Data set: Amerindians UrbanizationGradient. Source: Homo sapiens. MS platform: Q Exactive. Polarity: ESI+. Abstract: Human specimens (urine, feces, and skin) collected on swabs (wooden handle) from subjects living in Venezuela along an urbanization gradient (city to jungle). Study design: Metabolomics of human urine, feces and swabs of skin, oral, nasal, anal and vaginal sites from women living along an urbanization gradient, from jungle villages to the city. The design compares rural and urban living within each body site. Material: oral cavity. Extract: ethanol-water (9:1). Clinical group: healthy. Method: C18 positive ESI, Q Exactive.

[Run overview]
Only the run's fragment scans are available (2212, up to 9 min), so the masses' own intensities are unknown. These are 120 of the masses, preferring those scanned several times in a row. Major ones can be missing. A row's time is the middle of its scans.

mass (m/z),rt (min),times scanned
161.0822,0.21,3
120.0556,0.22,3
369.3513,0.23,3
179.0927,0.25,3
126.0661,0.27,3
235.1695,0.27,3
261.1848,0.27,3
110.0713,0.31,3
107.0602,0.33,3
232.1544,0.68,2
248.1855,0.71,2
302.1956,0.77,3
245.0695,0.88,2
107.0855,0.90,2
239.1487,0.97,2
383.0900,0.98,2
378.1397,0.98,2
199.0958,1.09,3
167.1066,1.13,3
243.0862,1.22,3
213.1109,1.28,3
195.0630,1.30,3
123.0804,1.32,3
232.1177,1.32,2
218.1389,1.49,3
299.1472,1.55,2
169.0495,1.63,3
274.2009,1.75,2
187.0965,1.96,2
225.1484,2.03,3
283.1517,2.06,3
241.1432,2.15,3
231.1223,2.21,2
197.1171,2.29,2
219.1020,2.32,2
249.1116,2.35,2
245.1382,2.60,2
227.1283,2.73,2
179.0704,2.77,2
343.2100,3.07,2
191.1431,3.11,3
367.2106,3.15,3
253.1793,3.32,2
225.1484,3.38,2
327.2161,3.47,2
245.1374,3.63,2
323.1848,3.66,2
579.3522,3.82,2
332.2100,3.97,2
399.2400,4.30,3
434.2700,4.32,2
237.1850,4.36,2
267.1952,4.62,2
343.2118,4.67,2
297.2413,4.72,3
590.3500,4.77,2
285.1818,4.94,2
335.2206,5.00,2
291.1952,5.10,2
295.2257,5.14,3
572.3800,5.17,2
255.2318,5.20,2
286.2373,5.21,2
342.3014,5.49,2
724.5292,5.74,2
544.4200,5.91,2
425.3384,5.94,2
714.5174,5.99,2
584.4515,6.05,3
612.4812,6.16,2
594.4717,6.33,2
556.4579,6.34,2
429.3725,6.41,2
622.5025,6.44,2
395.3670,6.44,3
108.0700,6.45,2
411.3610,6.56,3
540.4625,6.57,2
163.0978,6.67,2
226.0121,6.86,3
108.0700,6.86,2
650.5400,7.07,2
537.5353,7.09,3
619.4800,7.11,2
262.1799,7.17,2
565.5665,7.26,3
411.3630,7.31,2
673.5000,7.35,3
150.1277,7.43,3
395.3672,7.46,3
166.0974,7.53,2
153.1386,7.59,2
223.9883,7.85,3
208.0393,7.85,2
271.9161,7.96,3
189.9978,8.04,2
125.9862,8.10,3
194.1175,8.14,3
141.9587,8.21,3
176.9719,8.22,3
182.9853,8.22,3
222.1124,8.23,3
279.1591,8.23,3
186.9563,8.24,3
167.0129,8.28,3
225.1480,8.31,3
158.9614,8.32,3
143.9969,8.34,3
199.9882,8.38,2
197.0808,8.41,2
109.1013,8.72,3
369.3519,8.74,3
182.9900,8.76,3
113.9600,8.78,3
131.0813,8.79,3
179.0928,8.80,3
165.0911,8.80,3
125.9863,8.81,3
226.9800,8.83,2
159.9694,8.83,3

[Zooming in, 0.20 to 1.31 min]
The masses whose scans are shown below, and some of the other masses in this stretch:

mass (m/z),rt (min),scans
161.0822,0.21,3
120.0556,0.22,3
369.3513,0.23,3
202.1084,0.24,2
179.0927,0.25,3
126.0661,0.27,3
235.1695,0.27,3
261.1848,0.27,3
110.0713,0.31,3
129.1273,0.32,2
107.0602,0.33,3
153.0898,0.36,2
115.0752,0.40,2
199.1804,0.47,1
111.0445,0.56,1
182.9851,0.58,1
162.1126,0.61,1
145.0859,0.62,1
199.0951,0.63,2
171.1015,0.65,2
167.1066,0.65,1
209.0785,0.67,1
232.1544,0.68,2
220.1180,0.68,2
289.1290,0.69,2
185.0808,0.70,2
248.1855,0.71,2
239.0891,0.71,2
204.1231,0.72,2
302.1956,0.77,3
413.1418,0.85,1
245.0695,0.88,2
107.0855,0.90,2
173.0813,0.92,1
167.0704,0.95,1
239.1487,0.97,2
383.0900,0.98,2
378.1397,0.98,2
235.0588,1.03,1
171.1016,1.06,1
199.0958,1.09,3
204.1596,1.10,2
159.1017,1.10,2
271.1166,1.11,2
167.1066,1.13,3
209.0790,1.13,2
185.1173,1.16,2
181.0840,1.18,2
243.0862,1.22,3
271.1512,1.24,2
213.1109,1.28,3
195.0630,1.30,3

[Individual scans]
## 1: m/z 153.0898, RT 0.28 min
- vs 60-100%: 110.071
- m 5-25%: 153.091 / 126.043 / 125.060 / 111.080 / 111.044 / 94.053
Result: Likely formula C9H12O2 ([M+H]+, ion C9H13O2+).

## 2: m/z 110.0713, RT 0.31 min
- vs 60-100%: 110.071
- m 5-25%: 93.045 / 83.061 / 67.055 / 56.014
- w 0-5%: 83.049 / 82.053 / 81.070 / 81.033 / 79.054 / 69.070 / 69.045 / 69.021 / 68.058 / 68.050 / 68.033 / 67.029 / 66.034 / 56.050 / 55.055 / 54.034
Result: Likely formula C5H7N3 ([M+H]+, ion C5H8N3+).

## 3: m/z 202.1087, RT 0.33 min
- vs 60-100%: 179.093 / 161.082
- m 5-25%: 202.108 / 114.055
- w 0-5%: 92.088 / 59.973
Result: Tentative composition C10H12N5+. (p = 0.65).
Peak assignments: m/z 161.082 C8H9N4+ loss of C2H3N; m/z 202.108 precursor

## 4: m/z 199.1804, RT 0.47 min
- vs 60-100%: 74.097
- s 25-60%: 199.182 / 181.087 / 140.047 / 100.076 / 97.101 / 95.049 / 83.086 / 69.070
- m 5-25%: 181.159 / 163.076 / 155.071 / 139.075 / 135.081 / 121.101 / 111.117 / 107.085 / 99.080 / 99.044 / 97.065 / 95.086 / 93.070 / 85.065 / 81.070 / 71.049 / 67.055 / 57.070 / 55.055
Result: Likely formula C11H22N2O ([M+H]+, ion C11H23N2O+). (p = 0.77).
Peak assignments: m/z 55.055 C4H7+ loss of C7H16N2O; m/z 57.070 C4H9+ loss of C7H14N2O; m/z 67.055 C5H7+ loss of C6H16N2O; m/z 69.070 C5H9+ loss of C6H14N2O; m/z 71.049 C4H7O+ loss of C7H16N2; m/z 74.097 C4H12N+ loss of C7H11NO; m/z 81.070 C6H9+ loss of C5H14N2O; m/z 83.086 C6H11+ loss of C5H12N2O; m/z 85.065 C5H9O+ loss of C6H14N2; m/z 93.070 C7H9+; m/z 95.049 C6H7O+; m/z 95.086 C7H11+ loss of C4H12N2O; m/z 97.065 C6H9O+ loss of C5H14N2; m/z 97.101 C7H13+ loss of C4H10N2O; m/z 99.080 C6H11O+ loss of C5H12N2; m/z 100.076 C5H10NO+ loss of C6H13N; m/z 107.085 C8H11+; m/z 111.117 C8H15+ loss of C3H8N2O; m/z 199.182 precursor

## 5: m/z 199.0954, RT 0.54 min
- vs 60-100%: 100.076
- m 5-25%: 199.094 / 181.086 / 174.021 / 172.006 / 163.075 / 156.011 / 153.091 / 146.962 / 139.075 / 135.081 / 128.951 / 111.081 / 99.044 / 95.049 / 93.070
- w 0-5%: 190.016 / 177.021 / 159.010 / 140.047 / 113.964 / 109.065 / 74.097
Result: Neutral losses: H2O to 181.086, C2H4O2 to 139.075. Fragments with one fitting formula: 111.081 C7H11O+, 99.044 C5H7O2+, 95.049 C6H7O+, 93.070 C7H9+.

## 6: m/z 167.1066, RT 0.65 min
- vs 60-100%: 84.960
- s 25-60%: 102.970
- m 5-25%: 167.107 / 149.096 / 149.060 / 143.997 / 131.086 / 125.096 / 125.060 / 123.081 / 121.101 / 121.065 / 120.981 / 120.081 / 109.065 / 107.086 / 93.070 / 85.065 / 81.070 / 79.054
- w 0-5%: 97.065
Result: Neutral losses: C2H4O2 to 107.086. Fragments with one fitting formula: 149.096 C10H13O+, 125.060 C7H9O2+, 121.065 C8H9O+, 120.081 C8H10N+, 109.065 C7H9O+, 107.086 C8H11+, 93.070 C7H9+, 85.065 C5H9O+, 81.070 C6H9+, 79.054 C6H7+. Commonly read as 120.081 (phenylalanine immonium), though other structures fit.

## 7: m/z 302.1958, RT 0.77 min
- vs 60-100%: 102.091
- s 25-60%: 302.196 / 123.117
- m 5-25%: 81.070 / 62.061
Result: Tentatively CC1(C)CC(OC(=O)CCC(=O)O)CC(C)(C)N1CCO (C15H27NO5, [M+H]+). (p = 0.65).
Structure candidates for C15H27NO5 [M+H]+, most likely first: CC1(C)CC(OC(=O)CCC(=O)O)CC(C)(C)N1CCO: 0.65; CC1(C)CC(O)CC(C)(C)N1CCOC(=O)CCC(=O)O: 0.05; CCON1C(C)(C)CC(OC(=O)CCC(=O)O)CC1(C)C: 0.04; CC(O)N1C(C)(C)CC(OC(=O)CCC(=O)O)CC1(C)C: 0.03; something else: 0.23
Peak assignments: m/z 62.061 C2H8NO+; m/z 81.070 C6H9+; m/z 102.091 C5H12NO+; m/z 123.117 C9H15+ loss of C6H13NO5; m/z 302.196 precursor

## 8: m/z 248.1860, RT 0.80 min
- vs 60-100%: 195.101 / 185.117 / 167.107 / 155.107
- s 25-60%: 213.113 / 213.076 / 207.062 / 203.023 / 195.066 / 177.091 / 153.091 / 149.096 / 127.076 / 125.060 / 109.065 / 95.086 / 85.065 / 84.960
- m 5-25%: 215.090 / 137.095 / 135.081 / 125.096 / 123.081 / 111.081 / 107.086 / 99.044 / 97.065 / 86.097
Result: Tentative composition C12H26NO4+. (p = 0.90).
Peak assignments: m/z 85.065 C5H9O+ loss of C7H17NO3; m/z 95.086 C7H11+; m/z 97.065 C6H9O+; m/z 99.044 C5H7O2+; m/z 107.086 C8H11+; m/z 109.065 C7H9O+; m/z 111.081 C7H11O+; m/z 125.060 C7H9O2+; m/z 127.076 C7H11O2+; m/z 149.096 C10H13O+; m/z 153.091 C9H13O2+; m/z 155.107 C9H15O2+; m/z 167.107 C10H15O2+; m/z 185.117 C10H17O3+

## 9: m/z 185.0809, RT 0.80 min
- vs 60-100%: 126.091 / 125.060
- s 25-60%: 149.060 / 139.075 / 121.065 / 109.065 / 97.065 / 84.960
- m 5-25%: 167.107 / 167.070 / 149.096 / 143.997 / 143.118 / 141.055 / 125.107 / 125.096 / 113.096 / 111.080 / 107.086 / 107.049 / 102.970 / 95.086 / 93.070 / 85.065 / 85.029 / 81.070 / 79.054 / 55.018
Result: The ion is C9H13O4+. (p = 0.95).
Peak assignments: m/z 55.018 C3H3O+ loss of C6H10O3; m/z 79.054 C6H7+ loss of C3H6O4; m/z 81.070 C6H9+ loss of C3H4O4; m/z 85.029 C4H5O2+ loss of C5H8O2; m/z 85.065 C5H9O+ loss of C4H4O3; m/z 93.070 C7H9+ loss of C2H4O4; m/z 95.086 C7H11+ loss of C2H2O4; m/z 97.065 C6H9O+ loss of C3H4O3; m/z 107.049 C7H7O+ loss of C2H6O3; m/z 107.086 C8H11+ loss of CH2O4; m/z 109.065 C7H9O+ loss of C2H4O3; m/z 111.080 C7H11O+ loss of C2H2O3; m/z 113.096 C7H13O+ loss of C2O3; m/z 121.065 C8H9O+ loss of CH2O2 + H2O; m/z 125.060 C7H9O2+ loss of C2H4O2; m/z 139.075 C8H11O2+ loss of CH2O2; m/z 141.055 C7H9O3+ loss of C2H4O; m/z 149.060 C9H9O2+ loss of 2 H2O; m/z 167.070 C9H11O3+ loss of H2O

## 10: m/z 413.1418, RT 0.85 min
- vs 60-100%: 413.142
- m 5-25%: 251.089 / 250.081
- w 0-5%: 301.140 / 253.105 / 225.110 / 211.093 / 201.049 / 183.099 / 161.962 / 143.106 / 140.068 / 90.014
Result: Likely formula C17H26O10 ([M+Na]+, ion C17H26NaO10+). (p = 0.96).
Structure candidates for C17H26O10 [M+Na]+, most likely first: COc1cc(CC(O)CO)cc(OC)c1OC1OC(CO)C(O)C(O)C1O: 0.18; something else: 0.82
Peak assignments: m/z 143.106 C8H15O2+; m/z 183.099 C8H16NaO3+; m/z 225.110 C10H18NaO4+ loss of C7H8O6; m/z 250.081 C11H15NaO5+•; m/z 251.089 C11H16NaO5+ loss of C6H10O5; m/z 253.105 C11H18NaO5+ loss of C6H8O5; m/z 301.140 C16H22NaO4+ loss of CH4O6; m/z 413.142 precursor

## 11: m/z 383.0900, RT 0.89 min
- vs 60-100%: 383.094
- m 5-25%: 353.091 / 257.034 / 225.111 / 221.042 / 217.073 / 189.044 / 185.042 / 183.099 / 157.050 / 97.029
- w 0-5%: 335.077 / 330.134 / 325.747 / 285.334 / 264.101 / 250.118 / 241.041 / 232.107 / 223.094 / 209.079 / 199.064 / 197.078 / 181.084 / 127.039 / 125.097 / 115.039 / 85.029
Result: Fragments with one fitting formula: 127.039 C6H7O3+, 115.039 C5H7O3+, 97.029 C5H5O2+, 85.029 C4H5O2+.

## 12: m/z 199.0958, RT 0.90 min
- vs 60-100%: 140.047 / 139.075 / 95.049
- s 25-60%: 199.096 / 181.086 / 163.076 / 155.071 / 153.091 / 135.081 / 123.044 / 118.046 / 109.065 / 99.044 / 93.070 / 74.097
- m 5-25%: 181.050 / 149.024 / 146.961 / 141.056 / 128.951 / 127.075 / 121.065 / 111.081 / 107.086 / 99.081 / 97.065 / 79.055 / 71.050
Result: Likely formula C10H14O4 ([M+H]+, ion C10H15O4+). This scan alone may not settle the call. (p = 0.73).
Peak assignments: m/z 71.050 C4H7O+ loss of C6H8O3; m/z 79.055 C6H7+ loss of C4H8O4; m/z 93.070 C7H9+ loss of C3H6O4; m/z 95.049 C6H7O+ loss of C4H8O3; m/z 97.065 C6H9O+ loss of C4H6O3; m/z 99.044 C5H7O2+ loss of C5H8O2; m/z 99.081 C6H11O+ loss of C4H4O3; m/z 107.086 C8H11+ loss of C2H4O4; m/z 109.065 C7H9O+ loss of C3H6O3; m/z 111.081 C7H11O+ loss of C3H4O3; m/z 121.065 C8H9O+ loss of C2H6O3; m/z 123.044 C7H7O2+ loss of C3H8O2; m/z 127.075 C7H11O2+ loss of C3H4O2; m/z 139.075 C8H11O2+ loss of C2H4O2; m/z 140.047 C7H8O3+•; m/z 141.056 C7H9O3+ loss of C3H6O; m/z 153.091 C9H13O2+ loss of CH2O2; m/z 155.071 C8H11O3+ loss of C2H4O; m/z 163.076 C10H11O2+ loss of 2 H2O; m/z 181.086 C10H13O3+ loss of H2O; m/z 199.096 precursor

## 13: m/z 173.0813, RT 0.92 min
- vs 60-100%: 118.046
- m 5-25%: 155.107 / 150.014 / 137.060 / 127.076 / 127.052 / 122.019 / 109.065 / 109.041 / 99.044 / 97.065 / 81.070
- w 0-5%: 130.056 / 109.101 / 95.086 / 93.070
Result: Tentative composition C8H13O4+. This scan alone may not settle the call. Much of the strong signal is not assigned to this ion.

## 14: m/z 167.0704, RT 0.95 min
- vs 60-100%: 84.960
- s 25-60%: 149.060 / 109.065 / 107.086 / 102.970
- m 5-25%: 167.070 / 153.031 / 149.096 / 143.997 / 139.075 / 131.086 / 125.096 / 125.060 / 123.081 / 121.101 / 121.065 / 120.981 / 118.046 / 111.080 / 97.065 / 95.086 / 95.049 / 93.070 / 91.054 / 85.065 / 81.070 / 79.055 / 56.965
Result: Likely formula C9H10O3 ([M+H]+, ion C9H11O3+).

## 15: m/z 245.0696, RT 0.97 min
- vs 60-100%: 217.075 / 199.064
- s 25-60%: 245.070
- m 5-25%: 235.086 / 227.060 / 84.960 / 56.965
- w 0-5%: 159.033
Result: Reads as metal adduct ion. (p = 0.85)

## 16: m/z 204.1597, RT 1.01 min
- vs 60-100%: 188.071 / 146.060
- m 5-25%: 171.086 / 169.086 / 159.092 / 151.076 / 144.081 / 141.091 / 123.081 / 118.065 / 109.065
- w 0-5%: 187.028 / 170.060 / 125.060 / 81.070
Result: Tentative composition C10H22NO3+. This scan alone may not settle the call. Much of the strong signal is not assigned to this ion.

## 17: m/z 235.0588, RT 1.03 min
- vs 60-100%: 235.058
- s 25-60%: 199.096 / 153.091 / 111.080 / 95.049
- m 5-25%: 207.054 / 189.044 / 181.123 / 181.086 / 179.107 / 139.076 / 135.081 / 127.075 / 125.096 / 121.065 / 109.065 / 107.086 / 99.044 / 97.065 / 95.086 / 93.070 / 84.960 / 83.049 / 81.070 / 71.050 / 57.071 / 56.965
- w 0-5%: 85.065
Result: Tentative composition C10H12NaO5+. (p = 0.79).
Peak assignments: m/z 57.071 C4H9+ loss of C6H3NaO5; m/z 71.050 C4H7O+ loss of C6H5NaO4; m/z 81.070 C6H9+ loss of C4H3NaO5; m/z 83.049 C5H7O+ loss of C5H5NaO4; m/z 85.065 C5H9O+ loss of C5H3NaO4; m/z 93.070 C7H9+ loss of C3H3NaO5; m/z 95.049 C6H7O+ loss of C4H5NaO4; m/z 95.086 C7H11+ loss of C3HNaO5; m/z 97.065 C6H9O+ loss of C4H3NaO4; m/z 99.044 C5H7O2+ loss of C5H5NaO3; m/z 107.086 C8H11+ loss of C2HNaO5; m/z 109.065 C7H9O+ loss of C3H3NaO4; m/z 111.080 C7H11O+ loss of C3HNaO4; m/z 121.065 C8H9O+ loss of C2H3NaO4; m/z 127.075 C7H11O2+ loss of C3HNaO3; m/z 139.076 C8H11O2+ loss of C2HNaO3; m/z 235.058 precursor

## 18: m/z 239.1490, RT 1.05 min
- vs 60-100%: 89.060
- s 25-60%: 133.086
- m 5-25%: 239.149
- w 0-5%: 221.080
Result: Likely pentaethylene glycol, OCCOCCOCCOCCOCCO (C10H22O6, [M+H]+). (p = 0.87). Likely class: Organooxygen compounds.
Structure candidates for C10H22O6 [M+H]+, most likely first: pentaethylene glycol, OCCOCCOCCOCCOCCO: 0.87; something else: 0.13
Peak assignments: m/z 89.060 C4H9O2+ (*CCOCCO); m/z 239.149 precursor

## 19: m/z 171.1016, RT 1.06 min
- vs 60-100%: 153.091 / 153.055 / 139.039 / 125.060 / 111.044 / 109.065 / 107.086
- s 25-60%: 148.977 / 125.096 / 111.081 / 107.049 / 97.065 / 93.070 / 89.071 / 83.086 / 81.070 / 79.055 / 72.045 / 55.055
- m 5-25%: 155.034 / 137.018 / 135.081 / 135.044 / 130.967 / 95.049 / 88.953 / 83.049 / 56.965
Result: Likely formula C9H14O3 ([M+H]+, ion C9H15O3+). (p = 0.86).
Peak assignments: m/z 55.055 C4H7+ loss of C5H8O3; m/z 79.055 C6H7+ loss of C3H8O3; m/z 81.070 C6H9+ loss of C3H6O3; m/z 83.049 C5H7O+ loss of C4H8O2; m/z 83.086 C6H11+ loss of C3H4O3; m/z 93.070 C7H9+ loss of C2H6O3; m/z 95.049 C6H7O+ loss of C3H8O2; m/z 97.065 C6H9O+ loss of C3H6O2; m/z 107.049 C7H7O+; m/z 107.086 C8H11+ loss of CH2O2 + H2O; m/z 109.065 C7H9O+ loss of C2H6O2; m/z 111.044 C6H7O2+ loss of C3H8O; m/z 111.081 C7H11O+ loss of C2H4O2; m/z 125.060 C7H9O2+ loss of C2H6O; m/z 153.091 C9H13O2+ loss of H2O

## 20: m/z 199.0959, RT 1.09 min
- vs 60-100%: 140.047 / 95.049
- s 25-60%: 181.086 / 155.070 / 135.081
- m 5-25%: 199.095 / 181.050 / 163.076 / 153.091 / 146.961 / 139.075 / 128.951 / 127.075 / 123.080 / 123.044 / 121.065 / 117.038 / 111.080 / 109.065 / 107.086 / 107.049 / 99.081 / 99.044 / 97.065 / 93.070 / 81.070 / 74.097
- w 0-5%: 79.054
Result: Tentative composition C10H15O4+. This scan alone may not settle the call. (p = 0.90).
Peak assignments: m/z 79.054 C6H7+ loss of C4H8O4; m/z 81.070 C6H9+ loss of C4H6O4; m/z 93.070 C7H9+ loss of C3H6O4; m/z 95.049 C6H7O+ loss of C4H8O3; m/z 97.065 C6H9O+ loss of C4H6O3; m/z 99.044 C5H7O2+ loss of C5H8O2; m/z 99.081 C6H11O+ loss of C4H4O3; m/z 107.049 C7H7O+ loss of C3H8O3; m/z 107.086 C8H11+ loss of C2H4O4; m/z 109.065 C7H9O+ loss of C3H6O3; m/z 111.080 C7H11O+ loss of C3H4O3; m/z 121.065 C8H9O+ loss of C2H6O3; m/z 123.044 C7H7O2+ loss of C3H8O2; m/z 127.075 C7H11O2+ loss of C3H4O2; m/z 139.075 C8H11O2+ loss of C2H4O2; m/z 140.047 C7H8O3+•; m/z 153.091 C9H13O2+ loss of CH2O2; m/z 155.070 C8H11O3+ loss of C2H4O; m/z 163.076 C10H11O2+ loss of 2 H2O; m/z 181.086 C10H13O3+ loss of H2O; m/z 199.095 precursor

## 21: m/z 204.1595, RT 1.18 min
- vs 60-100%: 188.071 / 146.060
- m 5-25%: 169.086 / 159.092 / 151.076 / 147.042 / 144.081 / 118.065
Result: Tentative composition C10H22NO3+. This scan alone may not settle the call. Much of the strong signal is not assigned to this ion.

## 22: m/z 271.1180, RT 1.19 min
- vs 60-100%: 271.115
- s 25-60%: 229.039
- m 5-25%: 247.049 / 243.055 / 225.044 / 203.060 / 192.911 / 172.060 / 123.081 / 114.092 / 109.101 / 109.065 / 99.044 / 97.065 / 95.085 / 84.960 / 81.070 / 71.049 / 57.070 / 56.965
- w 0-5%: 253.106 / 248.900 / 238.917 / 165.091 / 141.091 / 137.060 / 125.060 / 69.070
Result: Neutral losses: C6H10O4 to 125.060, C6H10O5 to 109.065, C6H8O6 to 95.085. Fragments with one fitting formula: 141.091 C8H13O2+, 125.060 C7H9O2+, 114.092 C6H12NO+, 109.101 C8H13+, 109.065 C7H9O+, 99.044 C5H7O2+, 97.065 C6H9O+, 95.085 C7H11+, 81.070 C6H9+, 71.049 C4H7O+, 69.070 C5H9+, 57.070 C4H9+.

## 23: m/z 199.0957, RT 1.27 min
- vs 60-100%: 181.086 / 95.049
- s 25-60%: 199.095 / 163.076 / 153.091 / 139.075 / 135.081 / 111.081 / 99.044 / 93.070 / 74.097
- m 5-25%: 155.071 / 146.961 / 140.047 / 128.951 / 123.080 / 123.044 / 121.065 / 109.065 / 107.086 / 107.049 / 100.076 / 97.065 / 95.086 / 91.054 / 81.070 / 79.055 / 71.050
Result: Neutral losses: H2O to 181.086, 2 H2O to 163.076, CH2O2 to 153.091, C2H4O2 to 139.075. Fragments with one fitting formula: 155.071 C8H11O3+, 123.044 C7H7O2+, 121.065 C8H9O+, 111.081 C7H11O+, 109.065 C7H9O+, 107.086 C8H11+, 107.049 C7H7O+, 99.044 C5H7O2+, 97.065 C6H9O+, 95.086 C7H11+, 95.049 C6H7O+, 93.070 C7H9+, 91.054 C7H7+, 81.070 C6H9+, 79.055 C6H7+, 71.050 C4H7O+.

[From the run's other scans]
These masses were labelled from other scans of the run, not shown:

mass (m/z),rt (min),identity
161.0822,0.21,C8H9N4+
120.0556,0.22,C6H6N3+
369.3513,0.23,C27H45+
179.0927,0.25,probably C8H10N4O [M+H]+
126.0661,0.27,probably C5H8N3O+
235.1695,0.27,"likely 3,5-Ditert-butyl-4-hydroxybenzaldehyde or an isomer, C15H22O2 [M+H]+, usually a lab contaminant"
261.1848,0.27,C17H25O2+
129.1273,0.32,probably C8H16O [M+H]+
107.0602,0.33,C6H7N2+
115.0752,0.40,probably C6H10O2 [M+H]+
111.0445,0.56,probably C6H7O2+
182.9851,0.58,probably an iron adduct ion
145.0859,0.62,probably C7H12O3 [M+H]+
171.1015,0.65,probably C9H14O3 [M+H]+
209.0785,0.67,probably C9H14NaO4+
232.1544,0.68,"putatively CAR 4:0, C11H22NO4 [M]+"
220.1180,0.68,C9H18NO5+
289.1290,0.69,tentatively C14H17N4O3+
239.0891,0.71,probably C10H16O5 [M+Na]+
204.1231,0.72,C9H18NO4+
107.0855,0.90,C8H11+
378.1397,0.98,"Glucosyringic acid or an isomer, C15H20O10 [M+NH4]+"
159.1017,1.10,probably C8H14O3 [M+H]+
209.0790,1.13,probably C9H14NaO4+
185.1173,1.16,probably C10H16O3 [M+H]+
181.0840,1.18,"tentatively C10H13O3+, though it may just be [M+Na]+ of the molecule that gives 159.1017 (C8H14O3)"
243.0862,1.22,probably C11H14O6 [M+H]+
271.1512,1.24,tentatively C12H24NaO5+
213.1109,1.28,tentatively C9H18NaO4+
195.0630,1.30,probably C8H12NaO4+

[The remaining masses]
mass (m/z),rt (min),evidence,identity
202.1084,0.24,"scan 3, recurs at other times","tentatively C10H12N5+ (perhaps background, or a peak's tail)"
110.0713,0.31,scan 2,probably C5H7N3 [M+H]+
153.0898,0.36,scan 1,probably C9H12O2 [M+H]+
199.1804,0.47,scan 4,probably C11H22N2O [M+H]+
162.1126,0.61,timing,probably [M+NH4]+ of the molecule that gives 145.0859 (C7H12O3)
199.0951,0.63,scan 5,unlabelled
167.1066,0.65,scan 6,unlabelled
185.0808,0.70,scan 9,C9H13O4+
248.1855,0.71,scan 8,tentatively C12H26NO4+
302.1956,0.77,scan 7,"tentatively CC1(C)CC(OC(=O)CCC(=O)O)CC(C)(C)N1CCO, C15H27NO5 [M+H]+, usually a lab contaminant"
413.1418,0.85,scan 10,probably C17H26O10 [M+Na]+
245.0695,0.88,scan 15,probably a metal adduct ion
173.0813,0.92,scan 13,tentatively C8H13O4+ (the spectrum may be mixed)
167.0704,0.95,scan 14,probably C9H10O3 [M+H]+
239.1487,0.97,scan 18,"likely pentaethylene glycol, C10H22O6 [M+H]+, usually a lab contaminant"
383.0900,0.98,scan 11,unlabelled
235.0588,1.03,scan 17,tentatively C10H12NaO5+
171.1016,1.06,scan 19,probably C9H14O3 [M+H]+
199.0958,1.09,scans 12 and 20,probably C10H14O4 [M+H]+
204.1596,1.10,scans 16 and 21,tentatively C10H22NO3+ (the spectrum may be mixed)
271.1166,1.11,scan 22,unlabelled
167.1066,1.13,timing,probably [M+H-H2O]+ of the molecule that gives 185.1173 (C10H16O3)

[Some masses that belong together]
- At 0.62 min, 2 masses probably come from one molecule, C7H12O3: 145.0859 [M+H]+ and 162.1126 [M+NH4]+.
- At 1.16 min, 2 masses probably come from one molecule, C10H16O3: 185.1173 [M+H]+ and 167.1066 [M+H-H2O]+.